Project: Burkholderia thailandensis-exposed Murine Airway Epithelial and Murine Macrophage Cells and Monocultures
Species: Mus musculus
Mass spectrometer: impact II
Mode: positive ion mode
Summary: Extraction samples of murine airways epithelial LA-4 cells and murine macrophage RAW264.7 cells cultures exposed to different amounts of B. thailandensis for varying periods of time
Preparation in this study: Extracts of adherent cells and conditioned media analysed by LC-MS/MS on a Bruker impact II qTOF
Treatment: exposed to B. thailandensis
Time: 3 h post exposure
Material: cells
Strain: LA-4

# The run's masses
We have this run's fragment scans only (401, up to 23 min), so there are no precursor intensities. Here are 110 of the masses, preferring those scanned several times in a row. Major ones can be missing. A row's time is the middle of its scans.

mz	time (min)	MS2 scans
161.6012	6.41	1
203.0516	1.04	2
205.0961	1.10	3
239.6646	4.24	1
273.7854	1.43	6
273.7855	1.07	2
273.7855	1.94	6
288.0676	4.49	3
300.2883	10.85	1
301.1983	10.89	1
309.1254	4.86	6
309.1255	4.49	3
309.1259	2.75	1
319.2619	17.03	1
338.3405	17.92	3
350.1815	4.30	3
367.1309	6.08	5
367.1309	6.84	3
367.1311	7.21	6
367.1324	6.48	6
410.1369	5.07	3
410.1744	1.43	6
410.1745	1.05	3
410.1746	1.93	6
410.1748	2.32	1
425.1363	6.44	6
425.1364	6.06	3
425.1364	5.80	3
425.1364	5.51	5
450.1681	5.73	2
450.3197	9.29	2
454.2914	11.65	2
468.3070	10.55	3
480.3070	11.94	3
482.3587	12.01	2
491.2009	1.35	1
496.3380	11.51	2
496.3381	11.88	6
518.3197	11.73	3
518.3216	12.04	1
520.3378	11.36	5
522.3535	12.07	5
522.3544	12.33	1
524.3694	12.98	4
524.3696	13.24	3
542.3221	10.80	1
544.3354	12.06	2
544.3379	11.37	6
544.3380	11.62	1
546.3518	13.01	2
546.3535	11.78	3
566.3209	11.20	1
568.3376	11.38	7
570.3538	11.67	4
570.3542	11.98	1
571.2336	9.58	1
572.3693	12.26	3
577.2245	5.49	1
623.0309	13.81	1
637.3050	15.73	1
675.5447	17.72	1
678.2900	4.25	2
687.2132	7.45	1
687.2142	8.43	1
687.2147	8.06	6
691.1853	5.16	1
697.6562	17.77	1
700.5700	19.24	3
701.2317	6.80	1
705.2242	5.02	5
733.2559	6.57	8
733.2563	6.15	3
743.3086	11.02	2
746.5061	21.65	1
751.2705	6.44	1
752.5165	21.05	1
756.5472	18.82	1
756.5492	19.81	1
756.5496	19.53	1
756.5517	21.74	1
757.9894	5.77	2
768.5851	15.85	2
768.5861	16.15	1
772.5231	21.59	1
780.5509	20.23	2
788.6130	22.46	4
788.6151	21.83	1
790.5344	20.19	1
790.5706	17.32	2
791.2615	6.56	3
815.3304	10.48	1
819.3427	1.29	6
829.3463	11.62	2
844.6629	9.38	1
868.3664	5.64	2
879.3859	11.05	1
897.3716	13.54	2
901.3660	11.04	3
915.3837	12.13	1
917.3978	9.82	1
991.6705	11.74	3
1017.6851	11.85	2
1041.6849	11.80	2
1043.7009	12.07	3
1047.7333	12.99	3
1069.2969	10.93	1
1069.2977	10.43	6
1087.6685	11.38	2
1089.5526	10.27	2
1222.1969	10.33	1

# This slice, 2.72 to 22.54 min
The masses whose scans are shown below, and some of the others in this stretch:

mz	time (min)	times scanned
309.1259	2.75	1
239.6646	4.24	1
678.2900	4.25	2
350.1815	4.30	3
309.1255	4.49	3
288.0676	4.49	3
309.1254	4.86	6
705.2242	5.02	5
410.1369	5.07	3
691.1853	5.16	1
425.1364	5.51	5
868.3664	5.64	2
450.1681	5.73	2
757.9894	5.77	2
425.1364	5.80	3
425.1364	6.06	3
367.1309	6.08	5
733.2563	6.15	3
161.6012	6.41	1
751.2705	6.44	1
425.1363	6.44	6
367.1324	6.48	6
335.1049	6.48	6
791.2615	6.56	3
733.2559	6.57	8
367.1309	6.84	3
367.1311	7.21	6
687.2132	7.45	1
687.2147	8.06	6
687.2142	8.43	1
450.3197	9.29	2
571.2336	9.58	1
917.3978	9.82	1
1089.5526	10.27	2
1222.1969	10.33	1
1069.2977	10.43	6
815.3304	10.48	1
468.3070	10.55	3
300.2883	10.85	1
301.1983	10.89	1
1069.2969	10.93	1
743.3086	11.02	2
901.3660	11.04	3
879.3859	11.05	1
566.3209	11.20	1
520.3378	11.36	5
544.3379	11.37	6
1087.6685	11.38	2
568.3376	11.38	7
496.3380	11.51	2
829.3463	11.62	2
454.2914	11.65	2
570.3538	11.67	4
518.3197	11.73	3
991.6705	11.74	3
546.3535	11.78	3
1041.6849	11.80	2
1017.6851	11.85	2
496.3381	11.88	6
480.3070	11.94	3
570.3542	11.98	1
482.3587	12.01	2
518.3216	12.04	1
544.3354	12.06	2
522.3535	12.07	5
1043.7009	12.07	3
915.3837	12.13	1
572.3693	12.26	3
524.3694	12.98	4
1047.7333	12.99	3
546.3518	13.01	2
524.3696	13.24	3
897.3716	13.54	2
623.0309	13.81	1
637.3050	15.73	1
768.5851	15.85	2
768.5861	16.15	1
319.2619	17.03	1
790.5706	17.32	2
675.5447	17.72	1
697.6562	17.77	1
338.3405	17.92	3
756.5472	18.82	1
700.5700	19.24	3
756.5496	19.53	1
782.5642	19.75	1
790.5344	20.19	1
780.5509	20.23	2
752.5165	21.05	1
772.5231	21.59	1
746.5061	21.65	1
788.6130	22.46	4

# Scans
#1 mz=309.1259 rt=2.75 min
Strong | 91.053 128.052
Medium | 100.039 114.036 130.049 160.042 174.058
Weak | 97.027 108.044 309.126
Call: Likely formula C15H20N2O3S ([M+H]+, ion C15H21N2O3S+).
Chance of each structure for C15H20N2O3S [M+H]+: benzylpenilloic acid, CC1(C)SC(CNC(=O)Cc2ccccc2)NC1C(=O)O, p=44%; none of these, p=56%
Peak assignments: m/z 91.053 C7H7+; m/z 97.027 C5H5O2+; m/z 100.039 C4H6NO2+; m/z 108.044 C6H6NO+; m/z 114.036 C5H8NS+ (C10H13NO3 lost); m/z 128.052 C6H10NS+ (C9H11NO3 lost); m/z 130.049 C5H8NO3+ (C10H13NS lost); m/z 160.042 C6H10NO2S+ (C9H11NO lost); m/z 174.058 C7H12NO2S+ (C8H9NO lost); m/z 309.126 C15H21N2O3S+ precursor

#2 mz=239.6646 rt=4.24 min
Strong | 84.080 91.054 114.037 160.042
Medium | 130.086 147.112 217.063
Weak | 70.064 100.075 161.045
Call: Not annotated.

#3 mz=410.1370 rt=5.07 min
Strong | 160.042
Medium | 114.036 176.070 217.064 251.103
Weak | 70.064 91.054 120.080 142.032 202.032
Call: Likely formula C18H23N3O6S ([M+H]+, ion C18H24N3O6S+). Likely class: Carboxylic acids and derivatives.
Chance of each structure for C18H23N3O6S [M+H]+: CC1(C)SC(C(NC(=O)Cc2ccccc2)C(=O)NCC(=O)O)NC1C(=O)O (in silico), p=22%; none of these, p=78%
Peak assignments: m/z 91.054 C7H7+; m/z 114.036 C5H8NS+; m/z 160.042 C6H10NO2S+; m/z 176.070 C10H10NO2+; m/z 202.032 C7H8NO6+; m/z 217.064 C16H9O+; m/z 251.103 C15H13N3O+•

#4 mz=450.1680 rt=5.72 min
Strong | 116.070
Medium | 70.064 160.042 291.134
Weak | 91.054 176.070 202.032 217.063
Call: Likely formula C21H27N3O6S ([M+H]+, ion C21H28N3O6S+). Likely class: Carboxylic acids and derivatives.
Chance of each structure for C21H27N3O6S [M+H]+: CC1(C)SC(C(NC(=O)Cc2ccccc2)C(=O)N2CCCC2C(=O)O)NC1C(=O)O (in silico), p=23%; none of these, p=77%
Peak assignments: m/z 70.064 C4H8N+; m/z 91.054 C7H7+; m/z 116.070 C5H10NO2+; m/z 160.042 C6H10NO2S+; m/z 176.070 C10H10NO2+; m/z 291.134 C18H17N3O+•

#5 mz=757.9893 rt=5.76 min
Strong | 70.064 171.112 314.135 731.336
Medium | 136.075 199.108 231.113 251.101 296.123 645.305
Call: Small ions: 136.075 C8H10NO+. Possible markers: 136.075 (tyrosine immonium).

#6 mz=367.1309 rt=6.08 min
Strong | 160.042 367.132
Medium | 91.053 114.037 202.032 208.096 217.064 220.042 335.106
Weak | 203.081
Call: [M+H]+ of C17H22N2O5S, probably COC(=O)C(NC(=O)Cc1ccccc1)C1NC(C(=O)O)C(C)(C)S1. Likely class: Carboxylic acids and derivatives.
Chance of each structure for C17H22N2O5S [M+H]+: COC(=O)C(NC(=O)Cc1ccccc1)C1NC(C(=O)O)C(C)(C)S1, p=70%; none of these, p=30%
Peak assignments: m/z 91.053 C7H7+ benzyl/tropylium; m/z 114.037 C5H8NS+; m/z 160.042 C6H10NO2S+ (*C1NC(C(=O)O)C(C)(C)S1); m/z 208.096 C11H14NO3+ (*C(NC(=O)Cc1ccccc1)C(=O)OC); m/z 217.064 C16H9O+; m/z 367.132 C17H23N2O5S+ precursor

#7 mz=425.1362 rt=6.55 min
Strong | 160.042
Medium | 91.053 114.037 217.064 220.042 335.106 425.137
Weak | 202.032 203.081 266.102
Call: [M+H]+ of C19H24N2O7S; a weak lead is Furbucillin, CC(C)CC(OC(=O)c1ccco1)C(=O)NC1C(=O)N2C1SC(C)(C)C2C(=O)O or something close to it. A better scan would help confirm this.
Peak assignments: m/z 91.053 C7H7+; m/z 114.037 C5H8NS+; m/z 160.042 C6H10NO2S+; m/z 202.032 C11H8NOS+; m/z 203.081 C11H11N2O2+; m/z 217.064 C16H9O+; m/z 425.137 C19H25N2O7S+ precursor

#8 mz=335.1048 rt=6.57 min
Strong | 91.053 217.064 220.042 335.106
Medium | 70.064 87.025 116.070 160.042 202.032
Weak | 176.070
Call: Ion formula C16H19N2O4S+; adduct and structure open.

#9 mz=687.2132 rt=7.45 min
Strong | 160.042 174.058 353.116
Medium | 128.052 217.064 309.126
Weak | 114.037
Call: [M+H]+ of C32H38N4O9S2; a weak lead is CC1(C)SC(C(NC(=O)Cc2ccccc2)C(=O)N2C(C(NC(=O)Cc3ccccc3)C(=O)O)SC(C)(C)C2C(=O)O)NC1C(=O)O or something close to it.
Peak assignments: m/z 114.037 C5H8NS+; m/z 128.052 C6H10NS+; m/z 160.042 C6H10NO2S+; m/z 174.058 C7H12NO2S+; m/z 217.064 C16H9O+; m/z 309.126 C23H17O+; m/z 353.116 C19H19N3O2S+•

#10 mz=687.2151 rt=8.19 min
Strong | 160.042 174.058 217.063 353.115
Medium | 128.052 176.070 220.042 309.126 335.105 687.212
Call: [M+H]+ of C32H38N4O9S2; a weak lead is CC1(C)SC(C(NC(=O)Cc2ccccc2)C(=O)N2C(C(NC(=O)Cc3ccccc3)C(=O)O)SC(C)(C)C2C(=O)O)NC1C(=O)O or something close to it.
Peak assignments: m/z 128.052 C6H10NS+; m/z 160.042 C6H10NO2S+; m/z 174.058 C7H12NO2S+; m/z 176.070 C10H10NO2+; m/z 687.212 C32H39N4O9S2+ precursor

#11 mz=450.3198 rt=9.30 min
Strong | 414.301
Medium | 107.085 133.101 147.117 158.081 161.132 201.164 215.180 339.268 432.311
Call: Ion formula C26H44NO5+; adduct and structure open. A better scan would help confirm this.

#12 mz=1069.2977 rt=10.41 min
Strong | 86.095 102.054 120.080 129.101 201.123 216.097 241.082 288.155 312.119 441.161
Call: Small ions: 129.101 C6H13N2O+, 120.080 C8H10N+, 102.054 C4H8NO2+, 86.095 C5H12N+. Possible markers: 120.080 (phenylalanine immonium), 86.095 (leucine or isoleucine immonium).

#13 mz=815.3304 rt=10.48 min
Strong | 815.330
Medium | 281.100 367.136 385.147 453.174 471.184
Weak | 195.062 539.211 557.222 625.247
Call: [M+Na]+ of C36H56O19, probably CC(O)CC(=O)OC(C)CC(=O)OC(C)CC(=O)OC(C)CC(=O)OC(C)CC(=O)OC(C)CC(=O)OC(C)CC(=O)OC(C)CC(=O)OC(C)CC(=O)O. Likely class: Carboxylic acids and derivatives.
Chance of each structure for C36H56O19 [M+Na]+: CC(O)CC(=O)OC(C)CC(=O)OC(C)CC(=O)OC(C)CC(=O)OC(C)CC(=O)OC(C)CC(=O)OC(C)CC(=O)OC(C)CC(=O)OC(C)CC(=O)O, p=79%; none of these, p=21%
Peak assignments: m/z 195.062 C8H12NaO4+; m/z 281.100 C14H17O6+; m/z 367.136 C18H23O8+; m/z 385.147 C18H25O9+; m/z 453.174 C22H29O10+; m/z 471.184 C22H31O11+; m/z 815.330 C36H56NaO19+ precursor

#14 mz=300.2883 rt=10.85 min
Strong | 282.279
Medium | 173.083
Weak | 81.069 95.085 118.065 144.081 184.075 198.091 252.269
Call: Ion formula C18H38NO2+; adduct and structure open. A better scan would help confirm this.

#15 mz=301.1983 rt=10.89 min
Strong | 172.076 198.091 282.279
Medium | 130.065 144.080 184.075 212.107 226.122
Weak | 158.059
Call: Not annotated.

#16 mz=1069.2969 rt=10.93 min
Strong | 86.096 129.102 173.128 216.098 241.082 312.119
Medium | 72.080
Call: Small ions: 173.128 C8H17N2O2+, 129.102 C6H13N2O+, 86.096 C5H12N+, 72.080 C4H10N+. Possible markers: 86.096 (leucine or isoleucine immonium).

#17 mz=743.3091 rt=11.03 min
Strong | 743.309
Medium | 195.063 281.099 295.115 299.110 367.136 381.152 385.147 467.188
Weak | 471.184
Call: Likely formula C33H52O17 ([M+Na]+, ion C33H52NaO17+). Likely class: Carboxylic acids and derivatives.
Chance of each structure for C33H52O17 [M+Na]+: COC(=O)CC(C)OC(=O)CC(C)OC(=O)CC(C)OC(=O)CC(C)OC(=O)CC(C)OC(=O)CC(C)OC(=O)CC(C)OC(=O)CC(C)O (in silico), p=16%; none of these, p=84%
Peak assignments: m/z 281.099 C14H17O6+; m/z 295.115 C15H19O6+; m/z 299.110 C14H19O7+; m/z 367.136 C18H23O8+; m/z 381.152 C19H25O8+; m/z 385.147 C18H25O9+; m/z 467.188 C23H31O10+; m/z 471.184 C22H31O11+; m/z 743.309 C33H52NaO17+ precursor

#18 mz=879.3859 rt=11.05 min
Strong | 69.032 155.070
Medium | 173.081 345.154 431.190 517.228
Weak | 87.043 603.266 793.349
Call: [M+H]+ of C40H62O21, probably CC(O)CC(=O)OC(C)CC(=O)OC(C)CC(=O)OC(C)CC(=O)OC(C)CC(=O)OC(C)CC(=O)OC(C)CC(=O)OC(C)CC(=O)OC(C)CC(=O)OC(C)CC(=O)O. Likely class: Carboxylic acids and derivatives.
Chance of each structure for C40H62O21 [M+H]+: CC(O)CC(=O)OC(C)CC(=O)OC(C)CC(=O)OC(C)CC(=O)OC(C)CC(=O)OC(C)CC(=O)OC(C)CC(=O)OC(C)CC(=O)OC(C)CC(=O)OC(C)CC(=O)O, p=74%; none of these, p=26%
Peak assignments: m/z 69.032 C4H5O+; m/z 87.043 C4H7O2+; m/z 155.070 C8H11O3+; m/z 173.081 C8H13O4+

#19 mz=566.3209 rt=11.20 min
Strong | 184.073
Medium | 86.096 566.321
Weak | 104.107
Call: Ion formula C28H50NNaO7P+; adduct and structure open. Likely class: Glycerophospholipids. A better scan would help confirm this.
Peak assignments: m/z 86.096 C5H12N+; m/z 104.107 C5H14NO+; m/z 566.321 C28H50NNaO7P+ precursor

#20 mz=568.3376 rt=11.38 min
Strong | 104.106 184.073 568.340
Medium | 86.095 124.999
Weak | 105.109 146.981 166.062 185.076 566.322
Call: Small ions: 104.106 C5H14NO+, 86.095 C5H12N+. Possible markers: 104.106 (choline).

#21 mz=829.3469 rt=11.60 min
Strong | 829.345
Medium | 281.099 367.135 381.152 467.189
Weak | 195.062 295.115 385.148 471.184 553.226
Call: Ion formula probably C37H58NaO19+.
Peak assignments: m/z 195.062 C8H12NaO4+; m/z 295.115 C15H19O6+; m/z 367.135 C18H23O8+; m/z 381.152 C19H25O8+; m/z 385.148 C18H25O9+; m/z 467.189 C23H31O10+; m/z 471.184 C22H31O11+; m/z 553.226 C27H37O12+; m/z 829.345 C37H58NaO19+ precursor

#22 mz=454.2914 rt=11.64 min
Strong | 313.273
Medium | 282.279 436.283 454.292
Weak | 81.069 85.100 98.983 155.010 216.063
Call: Fragments are those of a lysophosphatidylethanolamine. Mass fits LPE 16:0, C21H44NO7P, as [M+H]+.
Peak assignments: m/z 85.100 C6H13+; m/z 98.983 H4O4P+; m/z 155.010 C3H8O5P+; m/z 454.292 C21H45NO7P+ precursor

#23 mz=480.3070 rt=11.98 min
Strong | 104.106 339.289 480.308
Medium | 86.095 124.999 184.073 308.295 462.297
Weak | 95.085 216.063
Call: Ion formula C23H47NO7P+; adduct and structure open.

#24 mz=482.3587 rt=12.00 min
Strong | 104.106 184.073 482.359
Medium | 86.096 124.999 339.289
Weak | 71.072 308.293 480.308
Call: Probably LPC O-16:0, C24H52NO6P, as [M+H]+.
Peak assignments: m/z 86.096 C5H12N+; m/z 104.106 C5H14NO+; m/z 124.999 C2H6O4P+; m/z 482.359 C24H53NO6P+ precursor

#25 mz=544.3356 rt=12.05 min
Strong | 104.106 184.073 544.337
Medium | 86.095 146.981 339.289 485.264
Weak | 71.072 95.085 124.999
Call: Likely formula C26H52NO7P ([M+Na]+, ion C26H52NNaO7P+). Likely class: Glycerophospholipids.
Peak assignments: m/z 86.095 C5H12N+; m/z 104.106 C5H14NO+; m/z 146.981 C2H5NaO4P+; m/z 339.289 C24H37N+•; m/z 544.337 C26H52NNaO7P+ precursor

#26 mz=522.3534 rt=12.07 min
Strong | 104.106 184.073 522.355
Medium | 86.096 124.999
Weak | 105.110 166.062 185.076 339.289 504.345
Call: Elutes with scan 25, and together they fit one molecule, C26H52NO7P, as [M+Na]+ there and [M+H]+ here. lysophosphatidylcholine; LPC 18:1; C26H52NO7P; [M+H]+.
Peak assignments: m/z 86.096 C5H12N+; m/z 104.106 C5H14NO+; m/z 124.999 C2H6O4P+; m/z 166.062 C5H13NO3P+; m/z 522.355 C26H53NO7P+ precursor

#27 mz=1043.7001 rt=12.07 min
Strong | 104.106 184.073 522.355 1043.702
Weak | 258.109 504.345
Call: Comes out with scan 26, and together they fit one molecule, C26H52NO7P, as [M+H]+ there and [2M+H]+ here. So this ion is probably C52H105N2O14P2+.
Peak assignments: m/z 104.106 C5H14NO+; m/z 504.345 C33H46NO3+; m/z 1043.702 C52H105N2O14P2+ precursor

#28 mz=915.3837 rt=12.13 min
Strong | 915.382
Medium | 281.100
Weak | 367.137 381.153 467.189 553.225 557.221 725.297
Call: Likely formula C41H64O21 ([M+Na]+, ion C41H64NaO21+).
Peak assignments: m/z 281.100 C14H17O6+; m/z 367.137 C18H23O8+; m/z 381.153 C19H25O8+; m/z 467.189 C23H31O10+; m/z 553.225 C27H37O12+; m/z 915.382 C41H64NaO21+ precursor

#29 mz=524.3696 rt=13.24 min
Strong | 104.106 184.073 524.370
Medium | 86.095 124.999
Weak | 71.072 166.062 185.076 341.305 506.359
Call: [M+H]+ of LPC 18:0, C26H54NO7P (rule-based lipid annotation).
Peak assignments: m/z 86.095 C5H12N+; m/z 104.106 C5H14NO+; m/z 124.999 C2H6O4P+; m/z 524.370 C26H55NO7P+ precursor

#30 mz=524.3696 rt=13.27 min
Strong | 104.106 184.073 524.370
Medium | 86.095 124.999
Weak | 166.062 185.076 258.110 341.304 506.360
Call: Lipid: LPC 18:0 (C26H54NO7P, [M+H]+). Branching and the place of the chain on the backbone are not determined.
Peak assignments: m/z 86.095 C5H12N+; m/z 104.106 C5H14NO+; m/z 124.999 C2H6O4P+; m/z 524.370 C26H55NO7P+ precursor

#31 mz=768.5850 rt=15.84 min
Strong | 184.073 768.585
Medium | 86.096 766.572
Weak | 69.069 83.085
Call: Lipid: PC O-36:4 (C44H82NO7P, [M+H]+).
Peak assignments: m/z 83.085 C6H11+; m/z 86.096 C5H12N+; m/z 768.585 C44H83NO7P+ precursor

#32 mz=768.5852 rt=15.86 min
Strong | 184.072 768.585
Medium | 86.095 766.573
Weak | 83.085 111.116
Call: Level 3: PC O-36:4 | C44H82NO7P | [M+H]+.
Peak assignments: m/z 83.085 C6H11+; m/z 86.095 C5H12N+; m/z 768.585 C44H83NO7P+ precursor

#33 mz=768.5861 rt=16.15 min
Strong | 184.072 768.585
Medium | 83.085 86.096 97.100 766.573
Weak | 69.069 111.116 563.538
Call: ether phosphatidylcholine; PC O-36:4; C44H82NO7P; [M+H]+. Only the total of carbons and double bonds is known.
Peak assignments: m/z 83.085 C6H11+; m/z 86.096 C5H12N+; m/z 97.100 C7H13+; m/z 111.116 C8H15+; m/z 768.585 C44H83NO7P+ precursor

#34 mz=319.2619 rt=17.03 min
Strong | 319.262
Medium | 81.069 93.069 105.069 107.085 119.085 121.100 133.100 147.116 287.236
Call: Ion formula C21H35O2+; adduct and structure open.
Peak assignments: m/z 81.069 C6H9+; m/z 93.069 C7H9+; m/z 105.069 C8H9+; m/z 107.085 C8H11+; m/z 119.085 C9H11+; m/z 121.100 C9H13+ (C12H22O2 lost); m/z 133.100 C10H13+ (C11H22O2 lost); m/z 147.116 C11H15+ (C10H20O2 lost); m/z 287.236 C20H31O+ (CH4O lost); m/z 319.262 C21H35O2+ precursor

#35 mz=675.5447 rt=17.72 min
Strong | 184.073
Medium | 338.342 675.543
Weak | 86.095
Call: Lipid SM 32:1;O2 (C37H75N2O6P, [M+H]+); chains and positions are not fixed.
Peak assignments: m/z 86.095 C5H12N+; m/z 675.543 C37H76N2O6P+ precursor

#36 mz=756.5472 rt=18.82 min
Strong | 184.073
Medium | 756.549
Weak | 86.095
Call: Likely formula C42H78NO8P ([M+H]+, ion C42H79NO8P+). Likely class: Glycerophospholipids.
Peak assignments: m/z 86.095 C5H12N+; m/z 756.549 C42H79NO8P+ precursor

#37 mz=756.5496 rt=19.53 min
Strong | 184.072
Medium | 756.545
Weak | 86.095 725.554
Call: Likely formula C42H78NO8P ([M+H]+, ion C42H79NO8P+). Likely class: Glycerophospholipids.
Peak assignments: m/z 86.095 C5H12N+; m/z 756.545 C42H79NO8P+ precursor

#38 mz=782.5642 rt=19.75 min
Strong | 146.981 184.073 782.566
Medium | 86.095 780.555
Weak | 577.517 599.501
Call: Ion formula C42H82NNaO8P+; adduct and structure open. Likely class: Glycerophospholipids.
Peak assignments: m/z 86.095 C5H12N+; m/z 146.981 C2H5NaO4P+; m/z 599.501 C39H67O4+; m/z 782.566 C42H82NNaO8P+ precursor

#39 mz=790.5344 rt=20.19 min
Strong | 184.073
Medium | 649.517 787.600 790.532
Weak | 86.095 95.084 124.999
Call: Ion formula C45H77NO8P+; adduct and structure open. Likely class: Glycerophospholipids.
Peak assignments: m/z 86.095 C5H12N+; m/z 649.517 C39H72NO4P+•; m/z 790.532 C45H77NO8P+ precursor

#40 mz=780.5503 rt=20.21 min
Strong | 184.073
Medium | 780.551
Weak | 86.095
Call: Likely formula C44H78NO8P ([M+H]+, ion C44H79NO8P+). Likely class: Glycerophospholipids.
Peak assignments: m/z 86.095 C5H12N+; m/z 780.551 C44H79NO8P+ precursor

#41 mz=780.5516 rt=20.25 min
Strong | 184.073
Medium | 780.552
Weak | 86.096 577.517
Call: Ion formula C44H79NO8P+; adduct and structure open. Likely class: Glycerophospholipids.
Peak assignments: m/z 86.096 C5H12N+; m/z 780.552 C44H79NO8P+ precursor

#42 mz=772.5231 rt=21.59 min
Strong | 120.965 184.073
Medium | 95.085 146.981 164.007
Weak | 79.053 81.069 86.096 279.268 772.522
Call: Small ions: 95.085 C7H11+, 86.096 C5H12N+, 81.069 C6H9+.

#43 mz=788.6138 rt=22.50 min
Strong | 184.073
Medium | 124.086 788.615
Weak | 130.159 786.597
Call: Likely formula C44H86NO8P ([M+H]+, ion C44H87NO8P+). Likely class: Glycerophospholipids.
Peak assignments: m/z 130.159 C8H20N+; m/z 788.615 C44H87NO8P+ precursor

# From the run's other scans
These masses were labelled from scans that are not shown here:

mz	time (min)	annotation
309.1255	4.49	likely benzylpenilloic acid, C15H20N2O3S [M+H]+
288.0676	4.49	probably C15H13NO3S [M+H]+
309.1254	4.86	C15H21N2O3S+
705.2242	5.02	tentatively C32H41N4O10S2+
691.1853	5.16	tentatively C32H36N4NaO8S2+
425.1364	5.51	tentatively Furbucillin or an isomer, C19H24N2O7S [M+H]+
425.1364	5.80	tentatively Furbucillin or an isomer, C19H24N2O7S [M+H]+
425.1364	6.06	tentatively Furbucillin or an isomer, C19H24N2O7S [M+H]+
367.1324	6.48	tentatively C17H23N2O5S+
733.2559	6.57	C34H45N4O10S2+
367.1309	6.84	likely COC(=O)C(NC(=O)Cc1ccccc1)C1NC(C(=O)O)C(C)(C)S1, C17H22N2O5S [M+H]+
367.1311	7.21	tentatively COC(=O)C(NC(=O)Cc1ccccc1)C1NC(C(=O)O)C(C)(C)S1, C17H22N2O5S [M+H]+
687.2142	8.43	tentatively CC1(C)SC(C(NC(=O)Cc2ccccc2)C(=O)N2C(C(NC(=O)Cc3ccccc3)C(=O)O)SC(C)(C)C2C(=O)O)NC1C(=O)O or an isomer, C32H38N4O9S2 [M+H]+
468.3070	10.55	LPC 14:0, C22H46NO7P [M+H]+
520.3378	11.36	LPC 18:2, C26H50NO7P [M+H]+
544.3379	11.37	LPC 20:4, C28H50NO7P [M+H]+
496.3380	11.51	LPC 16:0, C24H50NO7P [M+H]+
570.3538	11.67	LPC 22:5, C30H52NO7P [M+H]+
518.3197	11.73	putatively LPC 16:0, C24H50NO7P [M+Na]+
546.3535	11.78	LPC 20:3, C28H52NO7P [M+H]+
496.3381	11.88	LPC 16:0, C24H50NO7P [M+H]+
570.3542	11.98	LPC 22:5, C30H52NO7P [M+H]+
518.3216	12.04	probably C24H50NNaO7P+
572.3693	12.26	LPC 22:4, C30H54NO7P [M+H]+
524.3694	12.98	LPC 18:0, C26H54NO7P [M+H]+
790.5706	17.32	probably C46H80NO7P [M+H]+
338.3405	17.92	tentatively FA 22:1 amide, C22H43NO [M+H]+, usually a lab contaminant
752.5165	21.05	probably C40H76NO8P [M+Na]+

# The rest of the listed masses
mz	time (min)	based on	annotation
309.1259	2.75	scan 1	probably C15H20N2O3S [M+H]+
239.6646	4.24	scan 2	unassigned
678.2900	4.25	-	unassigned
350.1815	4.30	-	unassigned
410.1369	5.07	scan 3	probably C18H23N3O6S [M+H]+
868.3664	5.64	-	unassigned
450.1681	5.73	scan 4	probably C21H27N3O6S [M+H]+
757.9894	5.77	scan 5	unassigned
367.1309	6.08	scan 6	likely COC(=O)C(NC(=O)Cc1ccccc1)C1NC(C(=O)O)C(C)(C)S1, C17H22N2O5S [M+H]+
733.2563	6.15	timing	probably [2M+H]+ of the molecule that gives 367.1309 (C17H22N2O5S)
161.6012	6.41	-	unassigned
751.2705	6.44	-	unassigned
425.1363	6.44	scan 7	tentatively Furbucillin or an isomer, C19H24N2O7S [M+H]+
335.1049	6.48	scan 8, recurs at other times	probably C16H19N2O4S+ (perhaps background, or a peak's tail)
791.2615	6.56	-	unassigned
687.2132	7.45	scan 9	tentatively CC1(C)SC(C(NC(=O)Cc2ccccc2)C(=O)N2C(C(NC(=O)Cc3ccccc3)C(=O)O)SC(C)(C)C2C(=O)O)NC1C(=O)O or an isomer, C32H38N4O9S2 [M+H]+
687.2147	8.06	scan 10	tentatively CC1(C)SC(C(NC(=O)Cc2ccccc2)C(=O)N2C(C(NC(=O)Cc3ccccc3)C(=O)O)SC(C)(C)C2C(=O)O)NC1C(=O)O or an isomer, C32H38N4O9S2 [M+H]+
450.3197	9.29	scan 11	probably C26H44NO5+
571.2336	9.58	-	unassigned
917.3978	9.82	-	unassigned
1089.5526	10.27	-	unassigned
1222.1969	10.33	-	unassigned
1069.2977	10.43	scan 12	unassigned
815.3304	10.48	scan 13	likely CC(O)CC(=O)OC(C)CC(=O)OC(C)CC(=O)OC(C)CC(=O)OC(C)CC(=O)OC(C)CC(=O)OC(C)CC(=O)OC(C)CC(=O)OC(C)CC(=O)O, C36H56O19 [M+Na]+, usually a lab contaminant
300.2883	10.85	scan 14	probably C18H38NO2+
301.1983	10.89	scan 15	unassigned
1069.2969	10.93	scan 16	unassigned
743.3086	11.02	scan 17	probably C33H52O17 [M+Na]+
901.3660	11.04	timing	probably [M+Na]+ of the molecule that gives 879.3859 (C40H62O21)
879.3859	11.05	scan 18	likely CC(O)CC(=O)OC(C)CC(=O)OC(C)CC(=O)OC(C)CC(=O)OC(C)CC(=O)OC(C)CC(=O)OC(C)CC(=O)OC(C)CC(=O)OC(C)CC(=O)OC(C)CC(=O)O, C40H62O21 [M+H]+
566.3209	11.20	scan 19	probably C28H50NNaO7P+
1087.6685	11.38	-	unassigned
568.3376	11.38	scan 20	unassigned
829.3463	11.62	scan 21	tentatively C37H58NaO19+
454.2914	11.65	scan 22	LPE 16:0, C21H44NO7P [M+H]+
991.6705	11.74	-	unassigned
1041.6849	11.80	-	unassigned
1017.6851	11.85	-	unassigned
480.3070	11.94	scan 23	probably C23H47NO7P+
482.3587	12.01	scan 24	likely LPC O-16:0, C24H52NO6P [M+H]+
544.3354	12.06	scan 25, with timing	probably [M+Na]+ of the molecule that gives 522.3535 (LPC 18:1)
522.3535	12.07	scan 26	LPC 18:1, C26H52NO7P [M+H]+
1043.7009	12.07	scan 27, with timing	probably [2M+H]+ of the molecule that gives 522.3535 (LPC 18:1)
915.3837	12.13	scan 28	probably C41H64O21 [M+Na]+
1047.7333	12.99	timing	probably [2M+H]+ of the molecule that gives 524.3694 (LPC 18:0)
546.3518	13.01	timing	probably [M+Na]+ of the molecule that gives 524.3694 (LPC 18:0)
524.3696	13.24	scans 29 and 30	LPC 18:0, C26H54NO7P [M+H]+
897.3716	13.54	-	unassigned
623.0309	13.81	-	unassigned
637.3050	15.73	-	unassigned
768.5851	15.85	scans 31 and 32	PC O-36:4, C44H82NO7P [M+H]+
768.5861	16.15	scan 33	PC O-36:4, C44H82NO7P [M+H]+
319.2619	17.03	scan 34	C21H35O2+
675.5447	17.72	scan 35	SM 32:1;O2, C37H75N2O6P [M+H]+
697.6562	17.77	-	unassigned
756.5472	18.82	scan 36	probably C42H78NO8P [M+H]+
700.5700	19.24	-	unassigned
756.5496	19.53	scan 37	probably C42H78NO8P [M+H]+
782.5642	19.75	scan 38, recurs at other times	C42H82NNaO8P+ (perhaps background, or a peak's tail)
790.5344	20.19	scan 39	C45H77NO8P+
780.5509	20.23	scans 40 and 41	probably C44H78NO8P [M+H]+
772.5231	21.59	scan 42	unassigned
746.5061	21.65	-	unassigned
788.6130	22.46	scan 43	probably C44H86NO8P [M+H]+

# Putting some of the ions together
- At 6.08 min, 2 masses probably come from one molecule, likely COC(=O)C(NC(=O)Cc1ccccc1)C1NC(C(=O)O)C(C)(C)S1 (C17H22N2O5S): 367.1309 [M+H]+ and 733.2563 [2M+H]+.
- At 11.05 min, 2 masses probably come from one molecule, likely CC(O)CC(=O)OC(C)CC(=O)OC(C)CC(=O)OC(C)CC(=O)OC(C)CC(=O)OC(C)CC(=O)OC(C)CC(=O)OC(C)CC(=O)OC(C)CC(=O)OC(C)CC(=O)O (C40H62O21): 879.3859 [M+H]+ and 901.3660 [M+Na]+.
- At 12.07 min, 3 masses probably come from one molecule, LPC 18:1 (C26H52NO7P): 522.3535 [M+H]+, 544.3354 [M+Na]+ and 1043.7009 [2M+H]+.
- At 12.98 min, 3 masses probably come from one molecule, LPC 18:0 (C26H54NO7P): 524.3694 [M+H]+, 546.3518 [M+Na]+ and 1047.7333 [2M+H]+.